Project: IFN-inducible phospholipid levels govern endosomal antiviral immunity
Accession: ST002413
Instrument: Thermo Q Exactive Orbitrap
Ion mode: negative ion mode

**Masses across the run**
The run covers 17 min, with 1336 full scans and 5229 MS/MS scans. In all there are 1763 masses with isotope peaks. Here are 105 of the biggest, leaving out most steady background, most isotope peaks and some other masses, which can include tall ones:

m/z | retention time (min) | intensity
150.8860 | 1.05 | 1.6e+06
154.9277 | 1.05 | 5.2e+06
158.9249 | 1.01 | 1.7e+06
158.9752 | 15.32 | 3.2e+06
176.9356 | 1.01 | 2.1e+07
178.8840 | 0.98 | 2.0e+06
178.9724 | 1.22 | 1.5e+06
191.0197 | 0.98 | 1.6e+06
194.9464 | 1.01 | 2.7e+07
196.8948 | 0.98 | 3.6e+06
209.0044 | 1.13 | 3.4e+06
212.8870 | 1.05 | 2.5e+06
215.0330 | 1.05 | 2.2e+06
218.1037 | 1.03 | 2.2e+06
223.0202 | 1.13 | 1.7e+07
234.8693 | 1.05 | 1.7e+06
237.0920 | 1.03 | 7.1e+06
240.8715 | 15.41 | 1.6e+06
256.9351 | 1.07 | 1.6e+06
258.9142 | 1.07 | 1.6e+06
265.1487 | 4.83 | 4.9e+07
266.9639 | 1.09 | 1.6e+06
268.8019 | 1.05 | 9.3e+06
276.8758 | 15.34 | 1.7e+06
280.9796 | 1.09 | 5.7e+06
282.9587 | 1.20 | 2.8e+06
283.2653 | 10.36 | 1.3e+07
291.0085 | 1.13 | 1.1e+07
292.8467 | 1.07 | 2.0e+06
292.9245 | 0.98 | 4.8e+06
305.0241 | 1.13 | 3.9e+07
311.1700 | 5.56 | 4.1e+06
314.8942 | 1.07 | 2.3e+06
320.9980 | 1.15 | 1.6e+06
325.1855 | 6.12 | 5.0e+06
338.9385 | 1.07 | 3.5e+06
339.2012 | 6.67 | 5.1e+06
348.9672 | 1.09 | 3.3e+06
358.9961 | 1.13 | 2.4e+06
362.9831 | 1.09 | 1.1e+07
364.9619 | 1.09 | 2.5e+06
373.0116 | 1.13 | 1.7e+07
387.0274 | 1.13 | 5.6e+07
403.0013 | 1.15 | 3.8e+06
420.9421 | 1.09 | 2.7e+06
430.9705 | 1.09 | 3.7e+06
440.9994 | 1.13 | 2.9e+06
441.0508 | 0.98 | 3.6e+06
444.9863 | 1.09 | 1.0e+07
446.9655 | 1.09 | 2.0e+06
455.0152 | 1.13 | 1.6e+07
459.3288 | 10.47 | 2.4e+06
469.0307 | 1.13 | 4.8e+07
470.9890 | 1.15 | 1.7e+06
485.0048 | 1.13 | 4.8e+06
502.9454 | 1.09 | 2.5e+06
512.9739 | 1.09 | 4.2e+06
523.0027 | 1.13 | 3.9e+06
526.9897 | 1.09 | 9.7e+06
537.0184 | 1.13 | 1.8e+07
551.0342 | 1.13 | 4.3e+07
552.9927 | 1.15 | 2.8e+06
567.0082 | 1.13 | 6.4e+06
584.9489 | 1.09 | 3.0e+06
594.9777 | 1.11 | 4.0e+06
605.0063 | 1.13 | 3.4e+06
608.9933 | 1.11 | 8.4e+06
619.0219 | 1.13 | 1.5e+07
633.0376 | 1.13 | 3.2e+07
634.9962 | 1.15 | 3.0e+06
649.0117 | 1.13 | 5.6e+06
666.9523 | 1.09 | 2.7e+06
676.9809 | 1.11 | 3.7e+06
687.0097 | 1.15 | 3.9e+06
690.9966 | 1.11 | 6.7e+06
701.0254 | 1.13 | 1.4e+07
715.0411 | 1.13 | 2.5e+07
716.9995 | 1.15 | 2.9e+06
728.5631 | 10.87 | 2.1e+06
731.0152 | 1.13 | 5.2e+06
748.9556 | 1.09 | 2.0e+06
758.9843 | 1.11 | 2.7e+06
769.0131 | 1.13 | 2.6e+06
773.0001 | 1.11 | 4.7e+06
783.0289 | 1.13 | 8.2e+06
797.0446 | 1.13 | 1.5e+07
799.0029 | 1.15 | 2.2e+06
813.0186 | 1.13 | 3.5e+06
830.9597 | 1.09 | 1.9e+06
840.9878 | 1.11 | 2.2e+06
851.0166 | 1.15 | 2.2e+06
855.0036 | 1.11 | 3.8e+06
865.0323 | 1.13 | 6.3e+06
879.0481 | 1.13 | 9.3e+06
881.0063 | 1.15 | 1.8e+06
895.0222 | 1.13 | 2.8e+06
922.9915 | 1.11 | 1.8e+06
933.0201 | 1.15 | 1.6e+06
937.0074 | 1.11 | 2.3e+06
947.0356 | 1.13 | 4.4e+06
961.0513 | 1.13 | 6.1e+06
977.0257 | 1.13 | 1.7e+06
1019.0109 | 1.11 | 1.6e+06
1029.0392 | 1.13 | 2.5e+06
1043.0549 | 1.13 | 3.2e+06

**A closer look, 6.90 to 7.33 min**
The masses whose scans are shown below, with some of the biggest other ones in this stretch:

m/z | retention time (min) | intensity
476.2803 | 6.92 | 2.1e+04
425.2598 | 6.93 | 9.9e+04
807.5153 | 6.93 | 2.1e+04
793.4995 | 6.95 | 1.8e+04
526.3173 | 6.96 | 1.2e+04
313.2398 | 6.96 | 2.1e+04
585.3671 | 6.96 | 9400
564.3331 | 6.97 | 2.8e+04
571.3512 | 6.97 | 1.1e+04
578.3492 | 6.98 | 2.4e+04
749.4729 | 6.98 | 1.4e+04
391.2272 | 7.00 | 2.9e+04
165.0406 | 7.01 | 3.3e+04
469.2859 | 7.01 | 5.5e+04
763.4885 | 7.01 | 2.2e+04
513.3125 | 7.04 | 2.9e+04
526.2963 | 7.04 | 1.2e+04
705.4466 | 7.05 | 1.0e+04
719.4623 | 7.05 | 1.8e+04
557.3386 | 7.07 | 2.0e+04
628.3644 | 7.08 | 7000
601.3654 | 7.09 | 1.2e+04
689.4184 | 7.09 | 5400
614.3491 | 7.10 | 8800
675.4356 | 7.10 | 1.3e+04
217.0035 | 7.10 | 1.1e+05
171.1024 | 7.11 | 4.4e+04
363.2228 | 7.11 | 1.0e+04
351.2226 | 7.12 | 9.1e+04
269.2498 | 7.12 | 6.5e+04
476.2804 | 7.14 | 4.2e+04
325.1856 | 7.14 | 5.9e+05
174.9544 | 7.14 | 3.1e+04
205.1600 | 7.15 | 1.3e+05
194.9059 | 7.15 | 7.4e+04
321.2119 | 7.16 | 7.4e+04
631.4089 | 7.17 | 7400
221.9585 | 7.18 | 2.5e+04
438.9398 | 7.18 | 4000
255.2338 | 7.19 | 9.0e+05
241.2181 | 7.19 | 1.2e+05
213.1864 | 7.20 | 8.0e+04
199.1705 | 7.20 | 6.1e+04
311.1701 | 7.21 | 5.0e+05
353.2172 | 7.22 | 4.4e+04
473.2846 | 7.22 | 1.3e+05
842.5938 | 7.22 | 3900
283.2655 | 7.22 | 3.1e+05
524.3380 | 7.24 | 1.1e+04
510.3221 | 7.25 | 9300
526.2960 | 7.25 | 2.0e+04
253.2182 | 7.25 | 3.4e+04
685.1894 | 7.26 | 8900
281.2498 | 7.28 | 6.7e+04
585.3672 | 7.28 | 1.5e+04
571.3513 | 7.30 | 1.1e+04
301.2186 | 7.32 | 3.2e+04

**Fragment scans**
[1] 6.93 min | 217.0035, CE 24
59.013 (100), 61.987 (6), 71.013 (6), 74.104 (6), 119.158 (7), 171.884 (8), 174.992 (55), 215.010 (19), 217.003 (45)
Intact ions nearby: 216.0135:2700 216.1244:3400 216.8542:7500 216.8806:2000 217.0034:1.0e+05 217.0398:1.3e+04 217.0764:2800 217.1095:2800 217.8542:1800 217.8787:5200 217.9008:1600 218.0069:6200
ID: Precursor loses C2H2O to 174.992. Tentative formulas, best first: C5H5N4O4S- 0.83. Top candidate: [M-H]- of C5H6N4O4S.

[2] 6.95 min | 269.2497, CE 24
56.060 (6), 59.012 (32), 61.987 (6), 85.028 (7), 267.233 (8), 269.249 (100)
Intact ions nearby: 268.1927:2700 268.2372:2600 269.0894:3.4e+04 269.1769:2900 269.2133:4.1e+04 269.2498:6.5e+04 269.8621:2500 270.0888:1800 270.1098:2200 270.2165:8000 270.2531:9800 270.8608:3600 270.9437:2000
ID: Tentative composition C17H33O2-. The spectrum may be mixed.

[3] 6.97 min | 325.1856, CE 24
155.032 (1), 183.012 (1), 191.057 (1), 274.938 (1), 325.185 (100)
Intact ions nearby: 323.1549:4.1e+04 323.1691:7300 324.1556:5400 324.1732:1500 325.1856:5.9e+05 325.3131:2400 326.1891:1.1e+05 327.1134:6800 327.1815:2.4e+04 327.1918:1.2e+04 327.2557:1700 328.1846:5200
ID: Tentative composition C18H29O3S-. This scan alone may not settle the call.

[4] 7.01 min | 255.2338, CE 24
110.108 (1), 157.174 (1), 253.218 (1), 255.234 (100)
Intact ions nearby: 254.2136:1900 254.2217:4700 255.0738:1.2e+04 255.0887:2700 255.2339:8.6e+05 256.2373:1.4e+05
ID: Tentative composition C16H31O2-.

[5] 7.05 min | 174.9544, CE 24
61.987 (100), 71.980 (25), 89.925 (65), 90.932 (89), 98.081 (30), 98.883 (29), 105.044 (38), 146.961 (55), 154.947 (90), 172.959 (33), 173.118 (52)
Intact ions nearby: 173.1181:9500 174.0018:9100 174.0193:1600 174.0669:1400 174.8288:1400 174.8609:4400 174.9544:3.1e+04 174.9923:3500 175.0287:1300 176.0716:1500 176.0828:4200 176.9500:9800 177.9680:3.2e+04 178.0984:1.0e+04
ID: Reads as inorganic or metal-containing ion. Estimated probability 0.80.

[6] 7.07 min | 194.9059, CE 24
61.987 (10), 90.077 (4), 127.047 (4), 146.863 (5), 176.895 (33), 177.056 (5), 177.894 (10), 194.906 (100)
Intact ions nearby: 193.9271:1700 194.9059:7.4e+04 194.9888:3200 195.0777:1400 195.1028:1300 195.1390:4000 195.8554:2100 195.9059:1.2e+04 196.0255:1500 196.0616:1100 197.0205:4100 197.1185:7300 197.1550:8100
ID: Reads as inorganic or metal-containing ion. Estimated probability 0.80.

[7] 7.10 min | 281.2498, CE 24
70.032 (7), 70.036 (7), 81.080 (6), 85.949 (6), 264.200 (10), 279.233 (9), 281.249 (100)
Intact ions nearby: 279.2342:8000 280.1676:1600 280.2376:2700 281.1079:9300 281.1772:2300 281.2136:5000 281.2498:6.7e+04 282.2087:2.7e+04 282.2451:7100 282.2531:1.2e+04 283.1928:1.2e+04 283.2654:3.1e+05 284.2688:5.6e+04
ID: Ion formula C18H33O2-; adduct and structure open. This scan alone may not settle the call.

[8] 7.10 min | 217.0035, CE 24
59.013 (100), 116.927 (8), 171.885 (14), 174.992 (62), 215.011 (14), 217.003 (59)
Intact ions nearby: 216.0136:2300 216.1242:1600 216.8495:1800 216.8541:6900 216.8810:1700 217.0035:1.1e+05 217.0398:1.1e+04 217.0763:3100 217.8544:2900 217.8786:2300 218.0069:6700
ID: Precursor loses C2H2O to 174.992. Tentative formulas, best first: C5H5N4O4S- 0.64; C4H11O6P2- 0.33. Top candidate: [M-H]- of C5H6N4O4S.

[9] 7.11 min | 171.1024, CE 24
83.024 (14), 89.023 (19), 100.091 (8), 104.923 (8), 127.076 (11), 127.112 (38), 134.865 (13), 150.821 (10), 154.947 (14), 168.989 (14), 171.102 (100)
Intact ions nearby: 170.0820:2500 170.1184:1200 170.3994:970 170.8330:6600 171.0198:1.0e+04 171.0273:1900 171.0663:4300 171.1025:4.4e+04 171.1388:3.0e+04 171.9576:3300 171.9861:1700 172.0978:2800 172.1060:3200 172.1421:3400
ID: Tentative composition C9H15O3-. This scan alone may not settle the call. The spectrum may be mixed.

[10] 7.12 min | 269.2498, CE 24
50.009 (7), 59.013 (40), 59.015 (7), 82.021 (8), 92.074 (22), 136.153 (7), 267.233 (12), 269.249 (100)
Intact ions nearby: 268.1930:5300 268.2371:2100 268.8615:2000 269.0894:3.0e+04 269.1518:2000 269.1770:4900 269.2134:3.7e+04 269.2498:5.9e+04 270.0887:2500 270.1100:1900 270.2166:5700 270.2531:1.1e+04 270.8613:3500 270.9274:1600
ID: Ion formula C17H33O2-; adduct and structure open. The spectrum may be mixed.

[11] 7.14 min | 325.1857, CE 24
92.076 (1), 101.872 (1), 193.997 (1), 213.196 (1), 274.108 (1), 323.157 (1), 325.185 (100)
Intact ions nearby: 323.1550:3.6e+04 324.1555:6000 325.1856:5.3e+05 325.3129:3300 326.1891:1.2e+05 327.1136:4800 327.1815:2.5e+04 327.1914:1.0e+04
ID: Tentative composition C18H29O3S-. This scan alone may not settle the call.

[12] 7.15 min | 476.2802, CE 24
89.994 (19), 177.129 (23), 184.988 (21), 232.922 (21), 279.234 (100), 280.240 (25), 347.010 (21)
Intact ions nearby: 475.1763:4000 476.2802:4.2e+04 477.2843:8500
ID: Tentatively the lipid LPE 18:2 (C23H44NO7P, [M-H]-). Estimated probability 0.69.
Peak formulas, by exact mass: 177.129 C12H17O-; 279.234 C18H31O2-

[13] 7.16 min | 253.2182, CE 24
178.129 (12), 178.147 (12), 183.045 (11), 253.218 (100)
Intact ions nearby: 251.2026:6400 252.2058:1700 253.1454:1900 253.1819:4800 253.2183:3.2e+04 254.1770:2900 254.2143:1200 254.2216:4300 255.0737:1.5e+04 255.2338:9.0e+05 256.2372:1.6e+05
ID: Tentative composition C16H29O2-. This scan alone may not settle the call.

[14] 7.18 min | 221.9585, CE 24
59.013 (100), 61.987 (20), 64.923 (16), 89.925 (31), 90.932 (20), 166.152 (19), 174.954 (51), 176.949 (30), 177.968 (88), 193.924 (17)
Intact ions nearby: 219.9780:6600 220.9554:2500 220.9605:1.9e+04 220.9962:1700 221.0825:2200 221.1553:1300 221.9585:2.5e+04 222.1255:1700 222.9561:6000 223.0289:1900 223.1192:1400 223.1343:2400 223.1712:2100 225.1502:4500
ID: Reads as inorganic or metal-containing ion. Estimated probability 0.80.

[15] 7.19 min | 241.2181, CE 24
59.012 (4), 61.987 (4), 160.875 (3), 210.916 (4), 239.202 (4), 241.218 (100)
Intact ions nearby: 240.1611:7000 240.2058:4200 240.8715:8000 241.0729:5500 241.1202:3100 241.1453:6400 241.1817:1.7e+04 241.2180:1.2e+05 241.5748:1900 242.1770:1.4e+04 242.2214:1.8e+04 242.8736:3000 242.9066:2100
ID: Tentative composition C15H29O2-.

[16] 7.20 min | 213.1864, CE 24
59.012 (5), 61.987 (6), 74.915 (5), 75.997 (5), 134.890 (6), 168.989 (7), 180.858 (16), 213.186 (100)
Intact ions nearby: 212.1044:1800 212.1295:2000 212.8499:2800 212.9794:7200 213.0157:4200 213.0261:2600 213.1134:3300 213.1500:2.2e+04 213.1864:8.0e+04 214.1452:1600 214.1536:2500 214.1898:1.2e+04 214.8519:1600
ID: Tentative composition C13H25O2-.

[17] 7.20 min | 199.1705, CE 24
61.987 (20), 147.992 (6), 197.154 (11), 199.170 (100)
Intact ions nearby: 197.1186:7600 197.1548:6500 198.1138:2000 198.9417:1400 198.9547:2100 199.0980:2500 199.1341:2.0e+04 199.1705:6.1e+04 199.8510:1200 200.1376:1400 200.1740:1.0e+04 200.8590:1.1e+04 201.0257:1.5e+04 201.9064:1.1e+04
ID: Tentative composition C12H23O2-.

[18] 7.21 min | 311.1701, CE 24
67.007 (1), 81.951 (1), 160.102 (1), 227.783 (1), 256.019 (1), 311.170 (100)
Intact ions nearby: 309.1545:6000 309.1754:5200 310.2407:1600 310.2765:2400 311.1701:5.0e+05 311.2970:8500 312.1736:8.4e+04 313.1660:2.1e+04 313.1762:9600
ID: Tentative composition C17H27O3S-. This scan alone may not settle the call.

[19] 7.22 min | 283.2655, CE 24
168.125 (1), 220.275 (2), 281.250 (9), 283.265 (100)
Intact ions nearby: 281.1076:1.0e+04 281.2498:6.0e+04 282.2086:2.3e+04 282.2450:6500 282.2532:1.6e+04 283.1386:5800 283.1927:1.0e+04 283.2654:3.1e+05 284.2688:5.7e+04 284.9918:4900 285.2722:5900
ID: Tentative composition C18H35O2-.

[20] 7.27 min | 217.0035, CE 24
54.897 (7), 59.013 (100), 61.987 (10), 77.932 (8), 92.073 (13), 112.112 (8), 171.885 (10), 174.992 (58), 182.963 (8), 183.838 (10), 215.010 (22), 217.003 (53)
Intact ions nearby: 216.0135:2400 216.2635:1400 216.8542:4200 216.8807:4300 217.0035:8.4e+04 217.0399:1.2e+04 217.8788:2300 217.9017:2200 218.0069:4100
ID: Precursor loses C2H2O to 174.992. Tentative formulas, best first: C4H11O6P2- 0.44.

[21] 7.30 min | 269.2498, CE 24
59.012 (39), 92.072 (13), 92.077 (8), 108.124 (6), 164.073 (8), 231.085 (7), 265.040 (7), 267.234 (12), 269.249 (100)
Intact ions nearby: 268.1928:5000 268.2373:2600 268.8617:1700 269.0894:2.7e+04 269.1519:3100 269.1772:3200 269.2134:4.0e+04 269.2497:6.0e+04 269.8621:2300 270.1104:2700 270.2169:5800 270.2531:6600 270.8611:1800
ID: Likely formula C17H34O2 ([M-H]-, ion C17H33O2-). The spectrum may be mixed.

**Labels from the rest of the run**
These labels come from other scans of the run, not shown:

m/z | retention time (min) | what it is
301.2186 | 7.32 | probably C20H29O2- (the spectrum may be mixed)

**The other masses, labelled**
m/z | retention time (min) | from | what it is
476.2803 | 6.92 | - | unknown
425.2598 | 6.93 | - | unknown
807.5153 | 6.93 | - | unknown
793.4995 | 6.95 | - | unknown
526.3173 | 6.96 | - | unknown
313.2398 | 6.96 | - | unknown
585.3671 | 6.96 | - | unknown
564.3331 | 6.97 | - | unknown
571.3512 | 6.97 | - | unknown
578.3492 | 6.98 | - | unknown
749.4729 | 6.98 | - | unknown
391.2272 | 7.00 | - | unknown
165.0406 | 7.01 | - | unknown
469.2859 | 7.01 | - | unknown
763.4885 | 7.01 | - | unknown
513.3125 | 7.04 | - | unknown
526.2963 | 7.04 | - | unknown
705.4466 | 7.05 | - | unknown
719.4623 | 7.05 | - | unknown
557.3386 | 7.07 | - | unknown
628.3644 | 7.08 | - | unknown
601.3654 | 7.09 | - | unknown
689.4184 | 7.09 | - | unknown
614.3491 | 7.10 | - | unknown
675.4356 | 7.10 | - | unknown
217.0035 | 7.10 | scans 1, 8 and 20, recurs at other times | unknown (perhaps background, or a peak's tail)
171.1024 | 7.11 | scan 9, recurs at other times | tentatively C9H15O3- (the spectrum may be mixed) (perhaps background, or a peak's tail)
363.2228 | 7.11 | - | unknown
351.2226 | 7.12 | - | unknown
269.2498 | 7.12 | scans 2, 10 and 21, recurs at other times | probably C17H34O2 [M-H]- (the spectrum may be mixed) (perhaps background, or a peak's tail)
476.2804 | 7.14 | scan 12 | tentatively LPE 18:2, C23H44NO7P [M-H]-
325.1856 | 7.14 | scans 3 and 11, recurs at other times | tentatively C18H29O3S- (perhaps background, or a peak's tail)
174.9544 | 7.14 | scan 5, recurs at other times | probably an inorganic or metal-containing ion (perhaps background, or a peak's tail)
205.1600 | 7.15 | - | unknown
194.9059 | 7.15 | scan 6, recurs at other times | probably an inorganic or metal-containing ion (perhaps background, or a peak's tail)
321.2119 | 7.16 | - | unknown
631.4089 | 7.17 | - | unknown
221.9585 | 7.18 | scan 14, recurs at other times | probably an inorganic or metal-containing ion (perhaps background, or a peak's tail)
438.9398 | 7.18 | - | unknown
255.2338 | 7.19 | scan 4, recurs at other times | tentatively C16H31O2- (perhaps background, or a peak's tail)
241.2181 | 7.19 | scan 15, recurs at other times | tentatively C15H29O2- (perhaps background, or a peak's tail)
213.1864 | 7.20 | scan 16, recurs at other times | tentatively C13H25O2- (perhaps background, or a peak's tail)
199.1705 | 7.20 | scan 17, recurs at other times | tentatively C12H23O2- (perhaps background, or a peak's tail)
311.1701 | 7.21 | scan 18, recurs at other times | tentatively C17H27O3S- (perhaps background, or a peak's tail)
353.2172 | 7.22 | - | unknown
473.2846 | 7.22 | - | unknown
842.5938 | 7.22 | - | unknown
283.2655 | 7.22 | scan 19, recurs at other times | tentatively C18H35O2- (perhaps background, or a peak's tail)
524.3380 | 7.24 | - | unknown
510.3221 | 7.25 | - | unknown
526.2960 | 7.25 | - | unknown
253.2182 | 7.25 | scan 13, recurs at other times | tentatively C16H29O2- (perhaps background, or a peak's tail)
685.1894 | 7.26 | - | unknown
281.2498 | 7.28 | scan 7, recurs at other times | probably C18H33O2- (perhaps background, or a peak's tail)
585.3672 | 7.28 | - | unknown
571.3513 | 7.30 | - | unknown